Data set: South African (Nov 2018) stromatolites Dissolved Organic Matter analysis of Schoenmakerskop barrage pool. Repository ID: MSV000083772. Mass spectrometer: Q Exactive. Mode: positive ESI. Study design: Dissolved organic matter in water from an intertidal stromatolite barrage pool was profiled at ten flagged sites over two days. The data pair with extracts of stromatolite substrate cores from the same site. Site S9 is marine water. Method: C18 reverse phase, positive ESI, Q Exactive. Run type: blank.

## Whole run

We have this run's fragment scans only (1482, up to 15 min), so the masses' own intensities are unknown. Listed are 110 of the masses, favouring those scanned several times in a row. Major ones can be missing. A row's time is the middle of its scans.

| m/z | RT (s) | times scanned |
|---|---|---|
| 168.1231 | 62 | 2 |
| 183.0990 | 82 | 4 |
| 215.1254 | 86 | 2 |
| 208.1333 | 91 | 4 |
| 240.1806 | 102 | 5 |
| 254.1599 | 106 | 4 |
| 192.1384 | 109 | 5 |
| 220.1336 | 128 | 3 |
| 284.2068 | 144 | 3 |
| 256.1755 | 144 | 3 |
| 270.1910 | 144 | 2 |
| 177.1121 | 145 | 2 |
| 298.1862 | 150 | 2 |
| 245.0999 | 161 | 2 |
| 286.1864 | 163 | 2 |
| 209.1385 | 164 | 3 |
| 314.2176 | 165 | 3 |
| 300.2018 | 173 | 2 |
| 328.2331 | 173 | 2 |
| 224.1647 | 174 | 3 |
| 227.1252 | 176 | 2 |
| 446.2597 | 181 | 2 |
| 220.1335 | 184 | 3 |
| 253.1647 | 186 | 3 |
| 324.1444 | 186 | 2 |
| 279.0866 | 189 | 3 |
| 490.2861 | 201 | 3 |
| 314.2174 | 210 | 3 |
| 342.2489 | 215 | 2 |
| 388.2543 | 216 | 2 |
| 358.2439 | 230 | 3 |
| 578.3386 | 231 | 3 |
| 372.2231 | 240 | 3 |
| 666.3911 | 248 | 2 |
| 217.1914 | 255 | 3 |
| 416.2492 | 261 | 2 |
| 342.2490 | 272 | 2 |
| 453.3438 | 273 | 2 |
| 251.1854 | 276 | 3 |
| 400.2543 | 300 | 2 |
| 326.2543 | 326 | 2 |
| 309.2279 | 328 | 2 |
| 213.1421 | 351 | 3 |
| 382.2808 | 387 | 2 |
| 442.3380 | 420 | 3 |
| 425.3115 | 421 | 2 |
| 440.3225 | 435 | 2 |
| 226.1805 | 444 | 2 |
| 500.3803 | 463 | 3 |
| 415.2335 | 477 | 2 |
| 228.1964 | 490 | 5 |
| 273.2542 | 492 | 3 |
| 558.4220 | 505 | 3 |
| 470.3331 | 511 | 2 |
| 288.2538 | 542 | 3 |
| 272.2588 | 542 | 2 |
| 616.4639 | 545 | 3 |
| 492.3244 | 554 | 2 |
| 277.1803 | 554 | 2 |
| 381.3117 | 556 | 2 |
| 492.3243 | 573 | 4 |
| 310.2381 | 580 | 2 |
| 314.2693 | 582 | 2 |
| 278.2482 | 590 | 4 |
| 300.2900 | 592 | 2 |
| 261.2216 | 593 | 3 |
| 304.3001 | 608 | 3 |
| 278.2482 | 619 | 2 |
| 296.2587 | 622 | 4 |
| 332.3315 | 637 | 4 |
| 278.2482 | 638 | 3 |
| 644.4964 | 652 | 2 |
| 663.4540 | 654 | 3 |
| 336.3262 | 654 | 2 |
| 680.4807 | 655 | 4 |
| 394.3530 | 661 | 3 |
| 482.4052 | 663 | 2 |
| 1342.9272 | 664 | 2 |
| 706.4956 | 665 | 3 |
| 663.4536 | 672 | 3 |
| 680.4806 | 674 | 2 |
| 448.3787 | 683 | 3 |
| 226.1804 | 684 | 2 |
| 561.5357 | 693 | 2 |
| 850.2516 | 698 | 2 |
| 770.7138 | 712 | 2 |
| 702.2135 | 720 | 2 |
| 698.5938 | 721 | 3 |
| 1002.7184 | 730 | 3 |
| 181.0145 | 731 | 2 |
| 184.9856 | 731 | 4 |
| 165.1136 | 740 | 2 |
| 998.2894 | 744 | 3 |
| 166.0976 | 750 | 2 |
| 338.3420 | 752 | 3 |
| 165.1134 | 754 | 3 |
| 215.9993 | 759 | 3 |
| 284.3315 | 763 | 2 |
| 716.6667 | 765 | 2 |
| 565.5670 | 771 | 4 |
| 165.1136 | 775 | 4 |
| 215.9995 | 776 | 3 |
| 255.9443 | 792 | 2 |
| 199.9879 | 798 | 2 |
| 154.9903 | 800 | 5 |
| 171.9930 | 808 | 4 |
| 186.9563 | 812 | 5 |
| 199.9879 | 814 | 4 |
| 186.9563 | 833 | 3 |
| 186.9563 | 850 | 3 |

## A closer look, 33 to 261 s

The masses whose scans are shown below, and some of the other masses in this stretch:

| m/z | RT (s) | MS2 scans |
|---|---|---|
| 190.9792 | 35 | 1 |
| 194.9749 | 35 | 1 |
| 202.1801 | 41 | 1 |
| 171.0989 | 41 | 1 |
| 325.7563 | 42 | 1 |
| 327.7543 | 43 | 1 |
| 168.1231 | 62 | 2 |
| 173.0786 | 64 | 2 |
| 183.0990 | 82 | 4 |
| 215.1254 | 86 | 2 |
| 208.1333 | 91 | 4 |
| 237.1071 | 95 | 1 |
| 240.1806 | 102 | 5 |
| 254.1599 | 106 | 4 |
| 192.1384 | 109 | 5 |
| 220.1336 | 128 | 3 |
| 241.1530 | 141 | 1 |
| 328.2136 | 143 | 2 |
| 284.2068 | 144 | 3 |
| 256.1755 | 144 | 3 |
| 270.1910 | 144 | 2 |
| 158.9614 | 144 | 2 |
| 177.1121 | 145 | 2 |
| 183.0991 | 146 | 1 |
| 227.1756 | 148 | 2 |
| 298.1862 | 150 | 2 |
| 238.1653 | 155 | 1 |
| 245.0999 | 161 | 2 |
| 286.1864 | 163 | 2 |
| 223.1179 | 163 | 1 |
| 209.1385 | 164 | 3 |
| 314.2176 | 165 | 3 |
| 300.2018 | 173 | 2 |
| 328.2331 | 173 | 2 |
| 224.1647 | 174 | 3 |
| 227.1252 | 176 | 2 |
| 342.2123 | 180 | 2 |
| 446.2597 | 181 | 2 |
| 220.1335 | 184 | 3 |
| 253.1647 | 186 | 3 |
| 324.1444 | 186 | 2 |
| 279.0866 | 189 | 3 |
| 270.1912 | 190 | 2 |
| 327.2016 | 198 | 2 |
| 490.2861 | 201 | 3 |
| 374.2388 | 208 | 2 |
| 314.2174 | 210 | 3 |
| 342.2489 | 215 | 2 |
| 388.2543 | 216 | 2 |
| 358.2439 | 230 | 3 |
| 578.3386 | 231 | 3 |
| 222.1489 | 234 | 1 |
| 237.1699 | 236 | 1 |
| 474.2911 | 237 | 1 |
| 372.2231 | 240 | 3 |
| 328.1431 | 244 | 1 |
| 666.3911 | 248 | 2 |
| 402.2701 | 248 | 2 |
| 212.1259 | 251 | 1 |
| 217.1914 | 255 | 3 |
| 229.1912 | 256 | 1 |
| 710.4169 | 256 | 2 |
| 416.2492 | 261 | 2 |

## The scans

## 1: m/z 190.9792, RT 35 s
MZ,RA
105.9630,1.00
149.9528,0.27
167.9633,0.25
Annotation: Likely inorganic or metal-containing ion.

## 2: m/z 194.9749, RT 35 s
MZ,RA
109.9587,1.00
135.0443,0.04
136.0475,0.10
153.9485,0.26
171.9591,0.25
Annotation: Likely inorganic or metal-containing ion.

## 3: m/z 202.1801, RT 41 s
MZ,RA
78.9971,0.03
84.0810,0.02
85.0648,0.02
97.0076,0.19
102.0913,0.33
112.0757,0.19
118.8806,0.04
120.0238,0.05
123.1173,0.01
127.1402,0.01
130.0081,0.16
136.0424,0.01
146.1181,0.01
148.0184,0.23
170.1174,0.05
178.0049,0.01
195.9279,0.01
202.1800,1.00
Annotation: Ion formula C11H24NO2+; adduct and structure open.

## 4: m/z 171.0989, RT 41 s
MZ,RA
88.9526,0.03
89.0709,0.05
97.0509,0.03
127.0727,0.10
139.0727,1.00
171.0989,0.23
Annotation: [M+H]+ of C5H10N6O, probably 2-N-(methoxymethyl)-1,3,5-triazine-2,4,6-triamine, COCNc1nc(N)nc(N)n1.
Peaks: 171.0989 C5H11N6O+ precursor; 89.0709 C3H9N2O+ (loss of C2H2N4)
Structure candidates for C5H10N6O [M+H]+, most likely first: 2-N-(methoxymethyl)-1,3,5-triazine-2,4,6-triamine, COCNc1nc(N)nc(N)n1: 0.71; not listed: 0.29

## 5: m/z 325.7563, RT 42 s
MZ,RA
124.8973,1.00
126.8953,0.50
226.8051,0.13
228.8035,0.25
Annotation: Likely inorganic or metal-containing ion.

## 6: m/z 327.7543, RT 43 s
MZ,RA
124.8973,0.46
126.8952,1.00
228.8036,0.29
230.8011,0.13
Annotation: Likely inorganic or metal-containing ion.

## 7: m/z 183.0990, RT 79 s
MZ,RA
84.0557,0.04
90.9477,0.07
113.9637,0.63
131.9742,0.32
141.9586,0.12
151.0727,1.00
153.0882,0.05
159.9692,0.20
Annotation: Tentative composition C6H11N6O+. The call may need more than this one scan. Much of the strong signal is not assigned to this ion.

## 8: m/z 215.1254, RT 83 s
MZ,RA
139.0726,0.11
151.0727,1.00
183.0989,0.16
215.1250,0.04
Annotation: Tentative composition C7H15N6O2+. The call may need more than this one scan.
Peaks: 215.1250 C7H15N6O2+ precursor; 183.0989 C6H11N6O+ (loss of CH4O)

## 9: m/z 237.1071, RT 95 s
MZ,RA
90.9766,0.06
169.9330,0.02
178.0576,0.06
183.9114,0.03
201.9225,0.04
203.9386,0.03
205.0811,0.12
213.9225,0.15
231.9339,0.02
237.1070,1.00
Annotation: Ion formula C7H14N6NaO2+; adduct and structure open. Another ion of the same compound would help confirm this.

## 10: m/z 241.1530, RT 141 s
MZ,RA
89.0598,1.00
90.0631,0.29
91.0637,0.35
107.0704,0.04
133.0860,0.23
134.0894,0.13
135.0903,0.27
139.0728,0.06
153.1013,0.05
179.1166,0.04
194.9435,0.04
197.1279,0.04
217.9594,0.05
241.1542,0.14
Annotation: C12H21N2O3+; most likely C12H20N2O3 as [M+H]+. No structure assigned.
Peaks: 241.1542 C12H21N2O3+ precursor; 197.1279 C10H17N2O2+ (loss of C2H4O)

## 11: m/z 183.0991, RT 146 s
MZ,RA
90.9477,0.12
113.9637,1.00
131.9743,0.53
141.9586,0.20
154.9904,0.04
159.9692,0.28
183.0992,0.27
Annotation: Likely inorganic or metal-containing ion.

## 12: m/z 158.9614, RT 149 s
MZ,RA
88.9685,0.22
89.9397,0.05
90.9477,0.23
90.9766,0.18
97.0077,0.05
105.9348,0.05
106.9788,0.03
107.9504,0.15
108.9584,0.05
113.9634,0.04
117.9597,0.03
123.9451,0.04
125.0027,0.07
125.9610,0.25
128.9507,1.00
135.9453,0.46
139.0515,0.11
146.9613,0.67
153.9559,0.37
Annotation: Likely salt cluster ion.

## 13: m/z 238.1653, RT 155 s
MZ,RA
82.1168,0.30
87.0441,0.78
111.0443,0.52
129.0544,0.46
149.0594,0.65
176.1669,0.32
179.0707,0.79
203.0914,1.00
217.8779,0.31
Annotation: Tentative composition C10H24NO5+. Another ion of the same compound would help confirm this.

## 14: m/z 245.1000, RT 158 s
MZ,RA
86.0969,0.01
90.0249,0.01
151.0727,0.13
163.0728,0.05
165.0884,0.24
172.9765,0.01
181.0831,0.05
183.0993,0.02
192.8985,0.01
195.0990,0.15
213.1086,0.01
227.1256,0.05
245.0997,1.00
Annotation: C9H18NaO6+; most likely C9H18O6 as [M+Na]+. No structure assigned. Another ion of the same compound would help confirm this.
Peaks: 245.0997 C9H18NaO6+ precursor; 183.0993 C8H16NaO3+ (loss of CH2O3); 181.0831 C8H14NaO3+ (loss of CH2O2 + H2O); 165.0884 C8H14NaO2+ (loss of CH4O4); 151.0727 C7H12NaO2+ (loss of C2H6O4)

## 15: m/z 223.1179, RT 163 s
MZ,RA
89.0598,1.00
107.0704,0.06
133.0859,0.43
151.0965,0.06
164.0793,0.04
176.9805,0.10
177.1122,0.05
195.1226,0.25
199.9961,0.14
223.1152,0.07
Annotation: Elutes with scan 14, and the two masses fit one molecule, C9H18O6, as [M+Na]+ there and [M+H]+ here. [M+H]+ of C9H18O6; best candidate, uncertain: 2-[2-[2-(2-hydroxyethoxy)ethoxy]ethoxy]ethyl formate, O=COCCOCCOCCOCCO.
Peaks: 223.1152 C9H19O6+ precursor; 195.1226 C8H19O5+ (loss of CO); 177.1122 C8H17O4+ (loss of CH2O2); 151.0965 C6H15O4+ (loss of C3H4O2); 133.0859 C6H13O3+ (loss of C3H6O3); 107.0704 C4H11O3+; 89.0598 C4H9O2+
Structure candidates for C9H18O6 [M+H]+, most likely first: 2-[2-[2-(2-hydroxyethoxy)ethoxy]ethoxy]ethyl formate, O=COCCOCCOCCOCCO: 0.52; not listed: 0.48

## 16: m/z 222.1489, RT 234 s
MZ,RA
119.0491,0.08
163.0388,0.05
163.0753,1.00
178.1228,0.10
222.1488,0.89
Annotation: Ion formula C13H20NO2+; adduct and structure open.
Peaks: 222.1488 C13H20NO2+ precursor; 178.1228 C11H16NO+ (loss of C2H4O); 163.0753 C10H11O2+ (loss of C3H9N); 119.0491 C8H7O+

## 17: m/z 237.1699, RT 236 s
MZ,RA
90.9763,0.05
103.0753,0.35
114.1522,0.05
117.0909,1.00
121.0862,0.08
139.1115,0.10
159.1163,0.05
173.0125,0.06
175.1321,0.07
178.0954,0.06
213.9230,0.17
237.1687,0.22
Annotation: C11H25O5+; most likely C11H24O5 as [M+H]+. No structure assigned. Class: Organooxygen compounds.
Peaks: 237.1687 C11H25O5+ precursor; 175.1321 C9H19O3+ (loss of C2H6O2); 139.1115 C9H15O+; 121.0862 C5H13O3+; 117.0909 C6H13O2+; 103.0753 C5H11O2+

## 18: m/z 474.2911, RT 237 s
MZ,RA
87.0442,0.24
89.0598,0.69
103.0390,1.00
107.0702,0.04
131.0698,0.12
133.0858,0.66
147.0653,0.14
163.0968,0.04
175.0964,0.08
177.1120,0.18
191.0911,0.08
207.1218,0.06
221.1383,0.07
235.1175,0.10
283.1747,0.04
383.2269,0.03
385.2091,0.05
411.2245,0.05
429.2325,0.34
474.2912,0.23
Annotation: C20H44NO11+; most likely C20H40O11 as [M+NH4]+. No structure assigned.
Peaks: 474.2912 C20H44NO11+ precursor; 429.2325 C18H37O11+ (loss of C2H7N); 283.1747 C12H27O7+; 235.1175 C10H19O6+; 221.1383 C10H21O5+; 207.1218 C9H19O5+; 191.0911 C8H15O5+; 177.1120 C8H17O4+; 175.0964 C8H15O4+; 147.0653 C6H11O4+; 133.0858 C6H13O3+; 131.0698 C6H11O3+; 107.0702 C4H11O3+; 103.0390 C4H7O3+; 89.0598 C4H9O2+; 87.0442 C4H7O2+
Structure candidates for C20H40O11 [M+NH4]+, most likely first: CCOC(=O)COCCOCCOCCOCCOCCOCCOCCOCCO (in silico): 0.19; not listed: 0.81

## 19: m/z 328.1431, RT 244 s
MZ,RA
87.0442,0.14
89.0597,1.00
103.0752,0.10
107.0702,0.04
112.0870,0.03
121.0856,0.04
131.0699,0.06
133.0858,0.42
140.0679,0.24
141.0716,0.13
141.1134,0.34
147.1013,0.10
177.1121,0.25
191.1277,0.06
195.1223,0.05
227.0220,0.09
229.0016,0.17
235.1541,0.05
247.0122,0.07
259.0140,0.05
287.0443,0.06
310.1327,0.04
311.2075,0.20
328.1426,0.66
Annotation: Low-mass fragments fit 141.1134 C6H13N4+, 133.0858 C6H13O3+, 103.0752 C5H11O2+, 89.0597 C4H9O2+, 87.0442 C4H7O2+. Formula: undetermined. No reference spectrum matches.

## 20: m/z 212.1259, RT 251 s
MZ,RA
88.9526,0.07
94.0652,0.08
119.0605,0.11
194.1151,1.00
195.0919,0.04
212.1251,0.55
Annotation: Tentative composition C9H19NNaO3+.
Peaks: 212.1251 C9H19NNaO3+ precursor; 194.1151 C9H17NNaO2+ (loss of H2O); 94.0652 C6H8N+
Structure candidates for C9H19NO3 [M+Na]+, most likely first: CCC(C)C(C)NC(CO)C(=O)O: 0.07; 2-(hexylamino)-3-hydroxypropanoic acid, CCCCCCNC(CO)C(=O)O: 0.06; CCCC(C)NC(C(=O)O)C(C)O: 0.05; not listed: 0.82

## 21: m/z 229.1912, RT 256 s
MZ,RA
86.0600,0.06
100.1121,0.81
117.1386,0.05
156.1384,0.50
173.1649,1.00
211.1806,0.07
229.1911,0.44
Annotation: [M+H]+ of C12H24N2O2, probably N-[6-(propanoylamino)hexyl]propanamide, CCC(=O)NCCCCCCNC(=O)CC.
Peaks: 229.1911 C12H25N2O2+ precursor; 211.1806 C12H23N2O+ (loss of H2O); 173.1649 C9H21N2O+ (*NCCCCCCNC(=O)CC); 156.1384 C9H18NO+ (*CCCCCCNC(=O)CC); 117.1386 C6H17N2+; 100.1121 C6H14N+; 86.0600 C4H8NO+ (*CNC(=O)CC)
Structure candidates for C12H24N2O2 [M+H]+, most likely first: N-[6-(propanoylamino)hexyl]propanamide, CCC(=O)NCCCCCCNC(=O)CC: 0.74; not listed: 0.26

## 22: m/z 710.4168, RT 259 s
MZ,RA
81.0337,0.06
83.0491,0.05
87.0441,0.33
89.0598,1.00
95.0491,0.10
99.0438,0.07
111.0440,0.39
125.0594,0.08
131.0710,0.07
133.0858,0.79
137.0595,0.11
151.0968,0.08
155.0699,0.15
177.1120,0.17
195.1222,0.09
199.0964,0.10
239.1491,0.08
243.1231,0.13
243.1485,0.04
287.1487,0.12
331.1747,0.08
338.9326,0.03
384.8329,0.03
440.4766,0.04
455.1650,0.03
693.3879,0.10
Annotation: Low-mass fragments fit 151.0968 C6H15O4+, 133.0858 C6H13O3+, 111.0440 C6H7O2+, 99.0438 C5H7O2+, 95.0491 C6H7O+, 89.0598 C4H9O2+, 87.0441 C4H7O2+, 81.0337 C5H5O+. Formula candidates: C30H64NO17+, score 0.45. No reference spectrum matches.

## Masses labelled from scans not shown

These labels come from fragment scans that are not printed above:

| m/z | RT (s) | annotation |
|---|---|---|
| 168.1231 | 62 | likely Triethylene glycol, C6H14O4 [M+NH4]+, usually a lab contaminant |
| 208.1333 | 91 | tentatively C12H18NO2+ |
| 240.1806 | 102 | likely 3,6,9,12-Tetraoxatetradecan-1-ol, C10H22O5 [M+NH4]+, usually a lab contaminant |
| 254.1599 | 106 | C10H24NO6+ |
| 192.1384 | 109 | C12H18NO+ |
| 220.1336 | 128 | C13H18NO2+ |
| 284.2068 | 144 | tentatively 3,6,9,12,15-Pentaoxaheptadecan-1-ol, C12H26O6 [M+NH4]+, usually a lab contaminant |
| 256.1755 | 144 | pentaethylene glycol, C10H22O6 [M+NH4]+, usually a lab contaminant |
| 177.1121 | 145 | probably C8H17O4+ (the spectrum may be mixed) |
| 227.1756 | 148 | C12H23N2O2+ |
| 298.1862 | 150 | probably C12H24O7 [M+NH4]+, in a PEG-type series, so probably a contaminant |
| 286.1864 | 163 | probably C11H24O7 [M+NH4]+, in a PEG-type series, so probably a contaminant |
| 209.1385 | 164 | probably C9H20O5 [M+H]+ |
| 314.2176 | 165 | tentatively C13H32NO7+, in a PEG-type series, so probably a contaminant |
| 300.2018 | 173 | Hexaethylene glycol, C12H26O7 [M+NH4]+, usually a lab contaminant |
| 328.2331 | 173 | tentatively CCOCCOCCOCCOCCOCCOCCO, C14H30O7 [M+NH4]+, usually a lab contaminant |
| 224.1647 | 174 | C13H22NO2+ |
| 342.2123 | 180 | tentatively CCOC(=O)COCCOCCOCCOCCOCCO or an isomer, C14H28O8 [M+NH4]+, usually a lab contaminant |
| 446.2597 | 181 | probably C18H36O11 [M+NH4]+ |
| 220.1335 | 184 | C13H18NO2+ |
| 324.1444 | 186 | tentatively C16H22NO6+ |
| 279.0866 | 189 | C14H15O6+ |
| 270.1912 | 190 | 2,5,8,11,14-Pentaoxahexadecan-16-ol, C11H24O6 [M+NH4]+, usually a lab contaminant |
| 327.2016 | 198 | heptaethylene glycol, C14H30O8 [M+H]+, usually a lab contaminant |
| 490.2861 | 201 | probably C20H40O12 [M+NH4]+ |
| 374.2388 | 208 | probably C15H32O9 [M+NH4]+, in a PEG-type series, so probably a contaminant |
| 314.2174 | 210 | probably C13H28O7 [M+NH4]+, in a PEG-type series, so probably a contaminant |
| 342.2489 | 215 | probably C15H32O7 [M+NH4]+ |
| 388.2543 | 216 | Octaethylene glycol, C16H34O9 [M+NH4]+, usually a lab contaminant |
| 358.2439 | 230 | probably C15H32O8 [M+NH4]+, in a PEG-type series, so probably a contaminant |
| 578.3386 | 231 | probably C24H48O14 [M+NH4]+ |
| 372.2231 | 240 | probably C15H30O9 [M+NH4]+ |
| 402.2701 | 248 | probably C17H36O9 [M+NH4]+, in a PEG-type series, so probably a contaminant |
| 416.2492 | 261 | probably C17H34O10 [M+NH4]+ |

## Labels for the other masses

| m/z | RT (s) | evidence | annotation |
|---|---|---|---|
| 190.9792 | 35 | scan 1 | probably an inorganic or metal-containing ion |
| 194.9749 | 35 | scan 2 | probably an inorganic or metal-containing ion |
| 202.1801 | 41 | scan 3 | probably C11H24NO2+ |
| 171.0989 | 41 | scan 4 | likely 2-N-(methoxymethyl)-1,3,5-triazine-2,4,6-triamine, C5H10N6O [M+H]+ |
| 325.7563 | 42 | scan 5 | probably an inorganic or metal-containing ion |
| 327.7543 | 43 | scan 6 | probably an inorganic or metal-containing ion |
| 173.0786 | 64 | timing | probably [M+Na]+ of the molecule that gives 168.1231 (likely Triethylene glycol), usually a lab contaminant |
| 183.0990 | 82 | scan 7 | tentatively C6H11N6O+ (the spectrum may be mixed) |
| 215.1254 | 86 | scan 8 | tentatively C7H15N6O2+ |
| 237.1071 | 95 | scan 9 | probably C7H14N6NaO2+ |
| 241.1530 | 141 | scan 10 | probably C12H20N2O3 [M+H]+ |
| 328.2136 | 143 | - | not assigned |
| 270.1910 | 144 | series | probably an ethoxylated polymer, in a series 44.026 Da apart in neutral mass |
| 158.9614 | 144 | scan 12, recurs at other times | probably a salt cluster ion (perhaps background, or a peak's tail) |
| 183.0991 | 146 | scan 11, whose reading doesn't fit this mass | not assigned |
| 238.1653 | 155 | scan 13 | tentatively C10H24NO5+ |
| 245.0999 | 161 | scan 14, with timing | probably [M+Na]+ of the molecule that gives 223.1179 (C9H18O6), usually a lab contaminant |
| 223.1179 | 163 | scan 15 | tentatively 2-[2-[2-(2-hydroxyethoxy)ethoxy]ethoxy]ethyl formate, C9H18O6 [M+H]+, usually a lab contaminant |
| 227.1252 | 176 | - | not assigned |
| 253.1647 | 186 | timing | probably [M+H]+ of the molecule that gives 270.1912 (2,5,8,11,14-Pentaoxahexadecan-16-ol), usually a lab contaminant |
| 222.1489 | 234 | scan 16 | C13H20NO2+ |
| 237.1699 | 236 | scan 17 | probably C11H24O5 [M+H]+ |
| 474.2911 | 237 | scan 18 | probably C20H40O11 [M+NH4]+, in a PEG-type series, so probably a contaminant |
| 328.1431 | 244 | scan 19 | not assigned |
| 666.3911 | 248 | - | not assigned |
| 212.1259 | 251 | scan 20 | tentatively C9H19NNaO3+ |
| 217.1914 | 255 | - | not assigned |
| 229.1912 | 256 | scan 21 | likely N-[6-(propanoylamino)hexyl]propanamide, C12H24N2O2 [M+H]+ |
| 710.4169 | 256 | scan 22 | not assigned |

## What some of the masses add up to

- At 62 s, 2 masses probably come from one molecule, likely Triethylene glycol (C6H14O4), usually a lab contaminant: 168.1231 [M+NH4]+ and 173.0786 [M+Na]+.
- At 163 s, 2 masses probably come from one molecule, tentatively 2-[2-[2-(2-hydroxyethoxy)ethoxy]ethoxy]ethyl formate (C9H18O6), usually a lab contaminant: 223.1179 [M+H]+ and 245.0999 [M+Na]+.
- At 190 s, 2 masses probably come from one molecule, 2,5,8,11,14-Pentaoxahexadecan-16-ol (C11H24O6), usually a lab contaminant: 270.1912 [M+NH4]+ and 253.1647 [M+H]+.